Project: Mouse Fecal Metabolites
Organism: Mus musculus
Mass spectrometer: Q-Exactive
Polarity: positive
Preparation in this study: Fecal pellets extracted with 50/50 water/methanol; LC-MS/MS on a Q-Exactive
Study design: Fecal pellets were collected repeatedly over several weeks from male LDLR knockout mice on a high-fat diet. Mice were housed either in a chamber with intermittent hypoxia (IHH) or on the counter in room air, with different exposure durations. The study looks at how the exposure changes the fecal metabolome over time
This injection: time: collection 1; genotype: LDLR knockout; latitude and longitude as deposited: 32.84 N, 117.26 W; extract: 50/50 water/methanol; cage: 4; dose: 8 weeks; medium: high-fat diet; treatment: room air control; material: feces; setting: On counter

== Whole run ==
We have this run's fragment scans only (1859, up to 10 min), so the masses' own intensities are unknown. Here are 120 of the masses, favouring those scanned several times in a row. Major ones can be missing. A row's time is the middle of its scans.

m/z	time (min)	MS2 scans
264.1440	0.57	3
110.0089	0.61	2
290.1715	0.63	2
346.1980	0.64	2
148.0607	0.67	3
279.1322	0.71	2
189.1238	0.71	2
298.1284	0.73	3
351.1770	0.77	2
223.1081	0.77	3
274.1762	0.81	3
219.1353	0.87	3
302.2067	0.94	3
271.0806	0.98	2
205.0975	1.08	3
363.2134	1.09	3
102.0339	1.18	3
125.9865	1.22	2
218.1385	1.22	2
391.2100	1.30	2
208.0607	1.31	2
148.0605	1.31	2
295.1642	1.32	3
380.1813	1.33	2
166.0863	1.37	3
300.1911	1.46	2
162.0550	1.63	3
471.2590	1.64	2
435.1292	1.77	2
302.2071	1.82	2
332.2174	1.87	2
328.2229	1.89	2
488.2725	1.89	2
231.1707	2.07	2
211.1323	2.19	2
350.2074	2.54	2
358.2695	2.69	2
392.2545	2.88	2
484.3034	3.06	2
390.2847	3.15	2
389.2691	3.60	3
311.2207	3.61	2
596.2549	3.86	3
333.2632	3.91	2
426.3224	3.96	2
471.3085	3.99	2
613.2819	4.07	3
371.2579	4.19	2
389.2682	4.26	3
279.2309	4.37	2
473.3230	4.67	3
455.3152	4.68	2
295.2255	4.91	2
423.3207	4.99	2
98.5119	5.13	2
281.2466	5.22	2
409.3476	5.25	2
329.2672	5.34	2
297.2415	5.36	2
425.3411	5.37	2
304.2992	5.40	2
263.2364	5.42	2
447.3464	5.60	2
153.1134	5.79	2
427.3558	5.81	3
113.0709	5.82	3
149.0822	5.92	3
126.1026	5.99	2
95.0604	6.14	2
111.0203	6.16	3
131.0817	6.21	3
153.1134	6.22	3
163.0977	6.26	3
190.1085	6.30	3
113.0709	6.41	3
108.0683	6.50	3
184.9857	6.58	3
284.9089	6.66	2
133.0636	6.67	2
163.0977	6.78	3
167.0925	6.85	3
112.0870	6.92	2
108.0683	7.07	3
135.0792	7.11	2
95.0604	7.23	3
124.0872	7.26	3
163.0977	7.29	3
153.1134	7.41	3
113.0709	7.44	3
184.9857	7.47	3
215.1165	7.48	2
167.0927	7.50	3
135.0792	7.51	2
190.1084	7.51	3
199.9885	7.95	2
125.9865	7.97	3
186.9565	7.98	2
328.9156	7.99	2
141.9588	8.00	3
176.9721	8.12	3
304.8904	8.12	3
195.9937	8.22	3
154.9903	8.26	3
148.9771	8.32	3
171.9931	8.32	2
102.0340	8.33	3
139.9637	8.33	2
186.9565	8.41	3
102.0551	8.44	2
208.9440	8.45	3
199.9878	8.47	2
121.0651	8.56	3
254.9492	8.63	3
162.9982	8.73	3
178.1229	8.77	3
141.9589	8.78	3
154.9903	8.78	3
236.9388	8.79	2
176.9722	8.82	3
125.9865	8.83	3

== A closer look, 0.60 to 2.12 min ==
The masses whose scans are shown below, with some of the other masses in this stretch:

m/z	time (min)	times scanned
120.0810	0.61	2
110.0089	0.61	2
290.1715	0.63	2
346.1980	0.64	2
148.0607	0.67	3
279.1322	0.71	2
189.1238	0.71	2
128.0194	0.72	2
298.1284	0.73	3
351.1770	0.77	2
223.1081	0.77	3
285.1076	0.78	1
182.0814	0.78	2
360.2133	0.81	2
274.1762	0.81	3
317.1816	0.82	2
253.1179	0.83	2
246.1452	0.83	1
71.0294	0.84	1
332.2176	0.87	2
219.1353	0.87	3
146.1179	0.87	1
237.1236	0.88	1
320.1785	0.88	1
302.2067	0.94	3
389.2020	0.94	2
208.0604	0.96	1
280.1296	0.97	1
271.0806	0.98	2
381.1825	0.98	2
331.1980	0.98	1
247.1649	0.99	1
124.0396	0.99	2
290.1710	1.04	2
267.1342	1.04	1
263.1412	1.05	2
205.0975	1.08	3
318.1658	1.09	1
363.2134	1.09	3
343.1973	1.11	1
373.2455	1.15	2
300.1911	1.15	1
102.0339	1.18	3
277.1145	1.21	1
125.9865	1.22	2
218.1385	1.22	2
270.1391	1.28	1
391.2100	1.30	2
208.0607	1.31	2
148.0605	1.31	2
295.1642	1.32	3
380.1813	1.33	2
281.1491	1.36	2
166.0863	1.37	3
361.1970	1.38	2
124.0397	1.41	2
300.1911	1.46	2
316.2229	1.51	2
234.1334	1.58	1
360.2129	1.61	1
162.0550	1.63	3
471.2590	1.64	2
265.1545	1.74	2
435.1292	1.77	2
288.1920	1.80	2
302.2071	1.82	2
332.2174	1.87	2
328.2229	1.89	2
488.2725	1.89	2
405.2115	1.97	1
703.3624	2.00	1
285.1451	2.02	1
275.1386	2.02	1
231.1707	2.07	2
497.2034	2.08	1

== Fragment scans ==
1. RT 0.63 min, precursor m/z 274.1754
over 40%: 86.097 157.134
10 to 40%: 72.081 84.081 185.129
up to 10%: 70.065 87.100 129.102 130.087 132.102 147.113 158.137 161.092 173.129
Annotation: C12H24N3O4+; most likely C12H23N3O4 as [M+H]+. No structure assigned. Estimated probability 0.97. Class: Polypeptides.
Ranked candidates for C12H23N3O4 [M+H]+:
  Ile-Ala-Ala, CCC(C)C(N)C(=O)NC(C)C(=O)NC(C)C(=O)O (15%)
  Leu-Ala-Ala, CC(C)CC(N)C(=O)NC(C)C(=O)NC(C)C(=O)O (11%)
  not listed (74%)

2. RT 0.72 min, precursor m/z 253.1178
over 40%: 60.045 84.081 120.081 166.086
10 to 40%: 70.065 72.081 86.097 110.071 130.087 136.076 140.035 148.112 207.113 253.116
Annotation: Formula C12H16N2O4, ion [M+H]+. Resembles Ser-phe (NC(CO)C(=O)NC(Cc1ccccc1)C(=O)O) but not peak for peak; possibly an isomer. (Organic acids and derivatives / Carboxylic acids and derivatives)

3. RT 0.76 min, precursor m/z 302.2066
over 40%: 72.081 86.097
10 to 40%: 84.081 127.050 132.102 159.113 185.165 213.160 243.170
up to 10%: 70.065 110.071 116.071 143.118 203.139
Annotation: C14H28N3O4+; most likely C14H27N3O4 as [M+H]+. No structure assigned. Estimated probability 0.97. Class: Polypeptides.
Ranked candidates for C14H27N3O4 [M+H]+:
  Ile-Val-Ala, CCC(C)C(N)C(=O)NC(C(=O)NC(C)C(=O)O)C(C)C (6%)
  Val-Ile-Ala, CCC(C)C(NC(=O)C(N)C(C)C)C(=O)NC(C)C(=O)O (4%)
  not listed (90%)

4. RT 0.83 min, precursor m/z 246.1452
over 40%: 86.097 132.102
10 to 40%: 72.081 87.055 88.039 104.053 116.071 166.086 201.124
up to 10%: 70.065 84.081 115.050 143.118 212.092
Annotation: Fragment formulas: 201.124 C9H17N2O3+, 132.102 C6H14NO2+, 86.097 C5H12N+. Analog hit: aspartylleucine | CC(C)CC(NC(=O)C(N)CC(=O)O)C(=O)O | [M+H]+ | delta -0.9840 | +HN -O. So [M+H]+ of C10H19N3O4. Likely change: O replaced by NH (such as acid to amide). The formula is firmer than the structure.

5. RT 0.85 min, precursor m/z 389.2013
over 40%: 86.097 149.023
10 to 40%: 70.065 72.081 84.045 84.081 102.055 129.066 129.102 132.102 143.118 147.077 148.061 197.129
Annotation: C16H29N4O7+; most likely C16H28N4O7 as [M+H]+. No structure assigned. Estimated probability 0.95.

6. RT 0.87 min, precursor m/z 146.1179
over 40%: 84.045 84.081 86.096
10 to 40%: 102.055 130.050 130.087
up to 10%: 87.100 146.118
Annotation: Fragments: 130.087 C6H12NO2+, 102.055 C4H8NO2+, 86.096 C5H12N+, 84.081 C5H10N+, 84.045 C4H6NO+. The ion is C7H16NO2+. Estimated probability 1.00. Class: Carboxylic acids and derivatives.

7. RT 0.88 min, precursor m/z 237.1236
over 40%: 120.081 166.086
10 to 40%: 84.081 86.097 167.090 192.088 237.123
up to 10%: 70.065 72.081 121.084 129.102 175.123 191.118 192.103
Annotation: C12H17N2O3+; most likely C12H16N2O3 as [M+H]+. No structure assigned. Estimated probability 0.99. Class: Carboxylic acids and derivatives.
Ranked candidates for C12H16N2O3 [M+H]+:
  Ala-phe, CC(N)C(=O)NC(Cc1ccccc1)C(=O)O (26%)
  beta-Ala-Phe, NCCC(=O)NC(Cc1ccccc1)C(=O)O (5%)
  2-[[2-(methylamino)acetyl]amino]-3-phenylpropanoic acid, CNCC(=O)NC(Cc1ccccc1)C(=O)O (in silico) (3%)
  not listed (66%)

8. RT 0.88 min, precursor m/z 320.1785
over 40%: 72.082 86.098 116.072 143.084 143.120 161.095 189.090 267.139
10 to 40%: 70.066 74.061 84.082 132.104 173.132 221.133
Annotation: Fragments: 189.090 C12H13O2+, 86.098 C5H12N+, 72.082 C4H10N+, 70.066 C4H8N+. C13H26N3O6+; most likely C13H25N3O6 as [M+H]+. No structure assigned. Estimated probability 0.97. Class: Carboxylic acids and derivatives.
Ranked candidates for C13H25N3O6 [M+H]+:
  Ser-Thr-Ile, CCC(C)C(NC(=O)C(NC(=O)C(N)CO)C(C)O)C(=O)O (8%)
  Ser-Thr-Leu, CC(C)CC(NC(=O)C(NC(=O)C(N)CO)C(C)O)C(=O)O (6%)
  not listed (86%)

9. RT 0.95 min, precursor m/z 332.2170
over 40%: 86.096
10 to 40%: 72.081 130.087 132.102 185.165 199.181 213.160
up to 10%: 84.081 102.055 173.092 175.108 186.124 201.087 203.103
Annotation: C15H30N3O5+; most likely C15H29N3O5 as [M+H]+. No structure assigned. Estimated probability 0.96.
Ranked candidates for C15H29N3O5 [M+H]+:
  Leu-Val-Thr, CC(C)CC(N)C(=O)NC(C(=O)NC(C(=O)O)C(C)O)C(C)C (9%)
  Ile-Val-Thr, CCC(C)C(N)C(=O)NC(C(=O)NC(C(=O)O)C(C)O)C(C)C (3%)
  not listed (88%)

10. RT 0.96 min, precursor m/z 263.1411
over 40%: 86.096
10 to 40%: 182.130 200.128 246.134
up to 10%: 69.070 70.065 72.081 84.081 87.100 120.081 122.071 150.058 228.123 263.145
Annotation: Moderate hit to H-Ile-Met-OH, CCC(C)C(N)C(=O)NC(CCSC)C(=O)O; C11H22N2O3S as [M+H]+. The formula is firmer than the structure. Could also be Leu-met (CSCCC(NC(=O)C(N)CC(C)C)C(=O)O). Compound class: Organic acids and derivatives / Carboxylic acids and derivatives.

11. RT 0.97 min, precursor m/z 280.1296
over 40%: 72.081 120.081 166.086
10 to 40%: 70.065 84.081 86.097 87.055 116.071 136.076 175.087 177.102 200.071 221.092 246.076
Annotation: C13H18N3O4+; most likely C13H17N3O4 as [M+H]+. No structure assigned. Estimated probability 0.95. Class: Carboxylic acids and derivatives.
Ranked candidates for C13H17N3O4 [M+H]+:
  Gly-Gly-Phe, NCC(=O)NCC(=O)NC(Cc1ccccc1)C(=O)O (24%)
  not listed (76%)

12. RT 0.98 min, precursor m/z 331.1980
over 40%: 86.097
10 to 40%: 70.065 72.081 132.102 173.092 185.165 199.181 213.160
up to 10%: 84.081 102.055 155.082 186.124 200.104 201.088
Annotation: C14H27N4O5+; most likely C14H26N4O5 as [M+H]+. No structure assigned. Estimated probability 0.92.
Ranked candidates for C14H26N4O5 [M+H]+:
  Gln-Ala-Ile, CCC(C)C(NC(=O)C(C)NC(=O)C(N)CCC(N)=O)C(=O)O (6%)
  Gln-Ala-Leu, CC(C)CC(NC(=O)C(C)NC(=O)C(N)CCC(N)=O)C(=O)O (5%)
  not listed (89%)

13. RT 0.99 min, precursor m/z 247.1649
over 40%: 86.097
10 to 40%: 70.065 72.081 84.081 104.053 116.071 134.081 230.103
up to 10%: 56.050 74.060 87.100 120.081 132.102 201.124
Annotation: C11H23N2O4+; most likely C11H22N2O4 as [M+H]+. No structure assigned. Estimated probability 0.98. Class: Carboxylic acids and derivatives.

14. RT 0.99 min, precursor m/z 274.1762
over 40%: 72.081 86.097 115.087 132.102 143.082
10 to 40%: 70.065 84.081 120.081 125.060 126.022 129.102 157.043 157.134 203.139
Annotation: Fragments: 143.082 C6H11N2O2+, 132.102 C6H14NO2+, 129.102 C6H13N2O+, 115.087 C5H11N2O+, 86.097 C5H12N+, 72.081 C4H10N+. C12H24N3O4+; most likely C12H23N3O4 as [M+H]+. No structure assigned. Estimated probability 0.96.

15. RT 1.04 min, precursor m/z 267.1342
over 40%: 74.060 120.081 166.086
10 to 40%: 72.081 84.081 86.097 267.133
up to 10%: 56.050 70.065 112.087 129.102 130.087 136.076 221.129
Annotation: [M+H]+ of H-Thr-Phe-OH (C13H18N2O4); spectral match. CC(O)C(N)C(=O)NC(Cc1ccccc1)C(=O)O. Compound class: Carboxylic acids and derivatives.

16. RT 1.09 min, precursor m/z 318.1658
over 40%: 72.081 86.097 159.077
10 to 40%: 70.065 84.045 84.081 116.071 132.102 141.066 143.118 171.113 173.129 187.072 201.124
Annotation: C13H24N3O6+; most likely C13H23N3O6 as [M+H]+. No structure assigned. Estimated probability 1.00.

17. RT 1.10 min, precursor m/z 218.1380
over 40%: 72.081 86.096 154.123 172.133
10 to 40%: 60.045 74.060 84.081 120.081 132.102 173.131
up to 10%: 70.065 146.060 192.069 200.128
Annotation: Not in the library, but it fragments like Ser-Ile (CCC(C)C(NC(=O)C(N)CO)C(=O)O) offset by -0.9952 = +CH -N. So [M+H]+ of C10H19NO4. The formula is firmer than the structure.

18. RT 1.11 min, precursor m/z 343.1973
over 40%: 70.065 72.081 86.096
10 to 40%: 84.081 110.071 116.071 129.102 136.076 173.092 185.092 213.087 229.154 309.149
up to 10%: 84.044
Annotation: C15H27N4O5+; most likely C15H26N4O5 as [M+H]+. No structure assigned. Estimated probability 0.98.

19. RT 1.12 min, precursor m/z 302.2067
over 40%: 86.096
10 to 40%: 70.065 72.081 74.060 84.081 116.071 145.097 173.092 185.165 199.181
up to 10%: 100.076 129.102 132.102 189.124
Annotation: C14H28N3O4+; most likely C14H27N3O4 as [M+H]+. No structure assigned. Estimated probability 0.92.

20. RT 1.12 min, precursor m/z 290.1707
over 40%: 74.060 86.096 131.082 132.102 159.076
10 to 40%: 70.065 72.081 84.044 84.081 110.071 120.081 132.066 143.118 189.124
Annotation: Fragments: 189.124 C8H17N2O3+, 159.076 C6H11N2O3+, 132.102 C6H14NO2+, 131.082 C5H11N2O2+, 86.096 C5H12N+, 74.060 C3H8NO+. C12H24N3O5+; most likely C12H23N3O5 as [M+H]+. No structure assigned. Estimated probability 0.99. Class: Carboxylic acids and derivatives.
Ranked candidates for C12H23N3O5 [M+H]+:
  Thr-Gly-Leu, CC(C)CC(NC(=O)CNC(=O)C(N)C(C)O)C(=O)O (29%)
  Thr-Gly-Ile, CCC(C)C(NC(=O)CNC(=O)C(N)C(C)O)C(=O)O (13%)
  not listed (58%)

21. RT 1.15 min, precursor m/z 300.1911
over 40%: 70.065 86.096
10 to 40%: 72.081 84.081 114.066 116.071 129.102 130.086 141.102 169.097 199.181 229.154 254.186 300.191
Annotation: Fragment formulas: 86.096 C5H12N+, 70.065 C4H8N+. C14H26N3O4+; most likely C14H25N3O4 as [M+H]+. No structure assigned. Estimated probability 0.98.
Ranked candidates for C14H25N3O4 [M+H]+:
  Ala-Ile-Pro, CCC(C)C(NC(=O)C(C)N)C(=O)N1CCCC1C(=O)O (14%)
  not listed (86%)

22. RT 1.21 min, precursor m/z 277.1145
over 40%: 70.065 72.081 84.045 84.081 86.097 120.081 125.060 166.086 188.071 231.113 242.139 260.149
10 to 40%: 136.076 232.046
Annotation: Tentative composition C12H18N2NaO4+. Another ion of the same compound would help confirm this. Estimated probability 0.51.

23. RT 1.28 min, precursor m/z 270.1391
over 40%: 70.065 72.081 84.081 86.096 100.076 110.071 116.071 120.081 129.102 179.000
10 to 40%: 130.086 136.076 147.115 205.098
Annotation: Fragments with one fitting formula: 120.081 C8H10N+, 86.096 C5H12N+, 84.081 C5H10N+, 72.081 C4H10N+, 70.065 C4H8N+. Commonly read as 120.081 (phenylalanine immonium), 86.096 (leucine or isoleucine immonium), 84.081 (lysine or pipecolate immonium), though other structures fit.

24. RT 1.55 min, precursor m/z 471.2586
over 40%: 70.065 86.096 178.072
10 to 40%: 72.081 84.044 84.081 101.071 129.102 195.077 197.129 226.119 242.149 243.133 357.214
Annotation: Assigned ions: 101.071 C4H9N2O+, 86.096 C5H12N+, 70.065 C4H8N+. C20H35N6O7+; most likely C20H34N6O7 as [M+H]+. No structure assigned. Estimated probability 0.92.
Ranked candidates for C20H34N6O7 [M+H]+:
  CC(C)CC(NC(=O)C(CCC(N)=O)NC(=O)C1CCCN1C(=O)C(N)CC(N)=O)C(=O)O (in silico) (9%)
  CCC(C)C(NC(=O)C(CCC(N)=O)NC(=O)C1CCCN1C(=O)C(N)CC(N)=O)C(=O)O (in silico) (4%)
  not listed (87%)

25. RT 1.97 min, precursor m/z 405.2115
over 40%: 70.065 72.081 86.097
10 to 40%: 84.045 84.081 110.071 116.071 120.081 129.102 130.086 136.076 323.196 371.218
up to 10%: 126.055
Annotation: Tentative composition C20H29N4O5+. Another ion of the same compound would help confirm this. Estimated probability 0.61.

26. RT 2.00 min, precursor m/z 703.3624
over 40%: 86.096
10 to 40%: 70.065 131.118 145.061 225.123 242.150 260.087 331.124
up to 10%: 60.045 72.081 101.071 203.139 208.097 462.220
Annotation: C29H51N8O12+; most likely C29H50N8O12 as [M+H]+. No structure assigned. Estimated probability 0.92.

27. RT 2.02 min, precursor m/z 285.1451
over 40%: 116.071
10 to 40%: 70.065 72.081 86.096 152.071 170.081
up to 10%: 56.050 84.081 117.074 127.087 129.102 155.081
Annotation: C13H21N2O5+; most likely C13H20N2O5 as [M+H]+. No structure assigned. Estimated probability 0.92. Class: Carboxylic acids and derivatives.
Ranked candidates for C13H20N2O5 [M+H]+:
  CC=CC(=O)NC(C(=O)N1CCCC1C(=O)O)C(C)O (in silico) (12%)
  not listed (88%)

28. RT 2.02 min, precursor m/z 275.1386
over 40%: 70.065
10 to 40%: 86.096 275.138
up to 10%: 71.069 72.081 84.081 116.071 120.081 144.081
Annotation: The ion is C15H19N2O3+. Estimated probability 1.00. Class: Carboxylic acids and derivatives.

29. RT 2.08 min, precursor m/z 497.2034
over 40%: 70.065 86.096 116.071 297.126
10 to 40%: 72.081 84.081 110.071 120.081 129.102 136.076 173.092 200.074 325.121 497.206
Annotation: Fragments with one fitting formula: 116.071 C5H10NO2+, 86.096 C5H12N+, 84.081 C5H10N+, 72.081 C4H10N+, 70.065 C4H8N+. Commonly read as 86.096 (leucine or isoleucine immonium), 84.081 (lysine or pipecolate immonium), 70.065 (proline immonium), though other structures fit.

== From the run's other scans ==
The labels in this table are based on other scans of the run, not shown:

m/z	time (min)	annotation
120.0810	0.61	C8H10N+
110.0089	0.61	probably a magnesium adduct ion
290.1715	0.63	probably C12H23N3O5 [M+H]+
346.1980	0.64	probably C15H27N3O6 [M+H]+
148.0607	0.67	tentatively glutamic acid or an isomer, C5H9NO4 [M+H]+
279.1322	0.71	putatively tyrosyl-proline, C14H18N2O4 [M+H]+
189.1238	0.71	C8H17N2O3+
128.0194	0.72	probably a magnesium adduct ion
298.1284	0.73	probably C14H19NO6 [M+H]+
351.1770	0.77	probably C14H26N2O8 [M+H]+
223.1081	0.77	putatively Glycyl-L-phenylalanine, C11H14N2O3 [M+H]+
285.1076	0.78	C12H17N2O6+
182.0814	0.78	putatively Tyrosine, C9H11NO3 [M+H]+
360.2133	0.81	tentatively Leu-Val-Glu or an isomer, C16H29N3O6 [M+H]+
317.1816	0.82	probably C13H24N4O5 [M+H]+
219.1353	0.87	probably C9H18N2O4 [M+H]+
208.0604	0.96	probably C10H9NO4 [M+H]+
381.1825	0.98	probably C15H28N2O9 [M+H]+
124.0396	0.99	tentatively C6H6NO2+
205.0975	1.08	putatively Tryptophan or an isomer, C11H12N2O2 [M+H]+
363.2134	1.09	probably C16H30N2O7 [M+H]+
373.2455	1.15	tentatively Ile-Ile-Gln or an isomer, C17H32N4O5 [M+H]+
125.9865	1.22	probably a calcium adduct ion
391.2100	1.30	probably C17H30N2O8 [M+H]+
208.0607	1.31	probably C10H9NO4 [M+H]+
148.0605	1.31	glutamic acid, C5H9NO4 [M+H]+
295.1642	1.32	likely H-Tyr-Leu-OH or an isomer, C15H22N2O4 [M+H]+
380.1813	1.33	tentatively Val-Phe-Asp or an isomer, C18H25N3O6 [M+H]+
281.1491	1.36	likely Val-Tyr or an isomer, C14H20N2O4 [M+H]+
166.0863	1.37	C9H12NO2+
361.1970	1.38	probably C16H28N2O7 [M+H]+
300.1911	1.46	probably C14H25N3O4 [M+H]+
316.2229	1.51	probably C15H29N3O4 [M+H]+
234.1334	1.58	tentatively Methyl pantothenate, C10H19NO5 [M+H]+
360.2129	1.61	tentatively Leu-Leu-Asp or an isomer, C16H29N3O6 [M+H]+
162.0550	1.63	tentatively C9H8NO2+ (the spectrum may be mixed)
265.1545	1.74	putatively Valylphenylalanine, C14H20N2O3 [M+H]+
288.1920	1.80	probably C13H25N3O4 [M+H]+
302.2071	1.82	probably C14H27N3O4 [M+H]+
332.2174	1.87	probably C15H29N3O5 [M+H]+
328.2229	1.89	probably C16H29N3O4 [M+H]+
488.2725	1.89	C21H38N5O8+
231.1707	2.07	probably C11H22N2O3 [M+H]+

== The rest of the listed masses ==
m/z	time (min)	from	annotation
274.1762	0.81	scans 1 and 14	probably C12H23N3O4 [M+H]+
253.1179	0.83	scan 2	tentatively Ser-phe or an isomer, C12H16N2O4 [M+H]+
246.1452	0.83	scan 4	probably C10H19N3O4 [M+H]+
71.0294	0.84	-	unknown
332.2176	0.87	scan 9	probably C15H29N3O5 [M+H]+
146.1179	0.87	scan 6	C7H16NO2+
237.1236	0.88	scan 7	probably C12H16N2O3 [M+H]+
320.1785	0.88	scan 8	probably C13H25N3O6 [M+H]+
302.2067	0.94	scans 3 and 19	probably C14H27N3O4 [M+H]+
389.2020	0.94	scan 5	probably C16H28N4O7 [M+H]+
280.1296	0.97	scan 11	probably C13H17N3O4 [M+H]+
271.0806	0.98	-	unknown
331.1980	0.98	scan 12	probably C14H26N4O5 [M+H]+
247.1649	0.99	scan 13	probably C11H22N2O4 [M+H]+
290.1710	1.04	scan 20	probably C12H23N3O5 [M+H]+
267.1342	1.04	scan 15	putatively H-Thr-Phe-OH, C13H18N2O4 [M+H]+
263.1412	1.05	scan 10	tentatively H-Ile-Met-OH or an isomer, C11H22N2O3S [M+H]+
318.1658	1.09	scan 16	probably C13H23N3O6 [M+H]+
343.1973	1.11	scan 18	probably C15H26N4O5 [M+H]+
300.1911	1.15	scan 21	probably C14H25N3O4 [M+H]+
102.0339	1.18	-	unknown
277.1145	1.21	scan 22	tentatively C12H18N2NaO4+
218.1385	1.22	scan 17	probably C10H19NO4 [M+H]+
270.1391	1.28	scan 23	unknown
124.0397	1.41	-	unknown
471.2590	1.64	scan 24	probably C20H34N6O7 [M+H]+
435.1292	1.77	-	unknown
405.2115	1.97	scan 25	tentatively C20H29N4O5+
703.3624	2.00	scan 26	probably C29H50N8O12 [M+H]+
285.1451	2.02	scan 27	probably C13H20N2O5 [M+H]+
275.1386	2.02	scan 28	C15H19N2O3+
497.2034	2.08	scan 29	unknown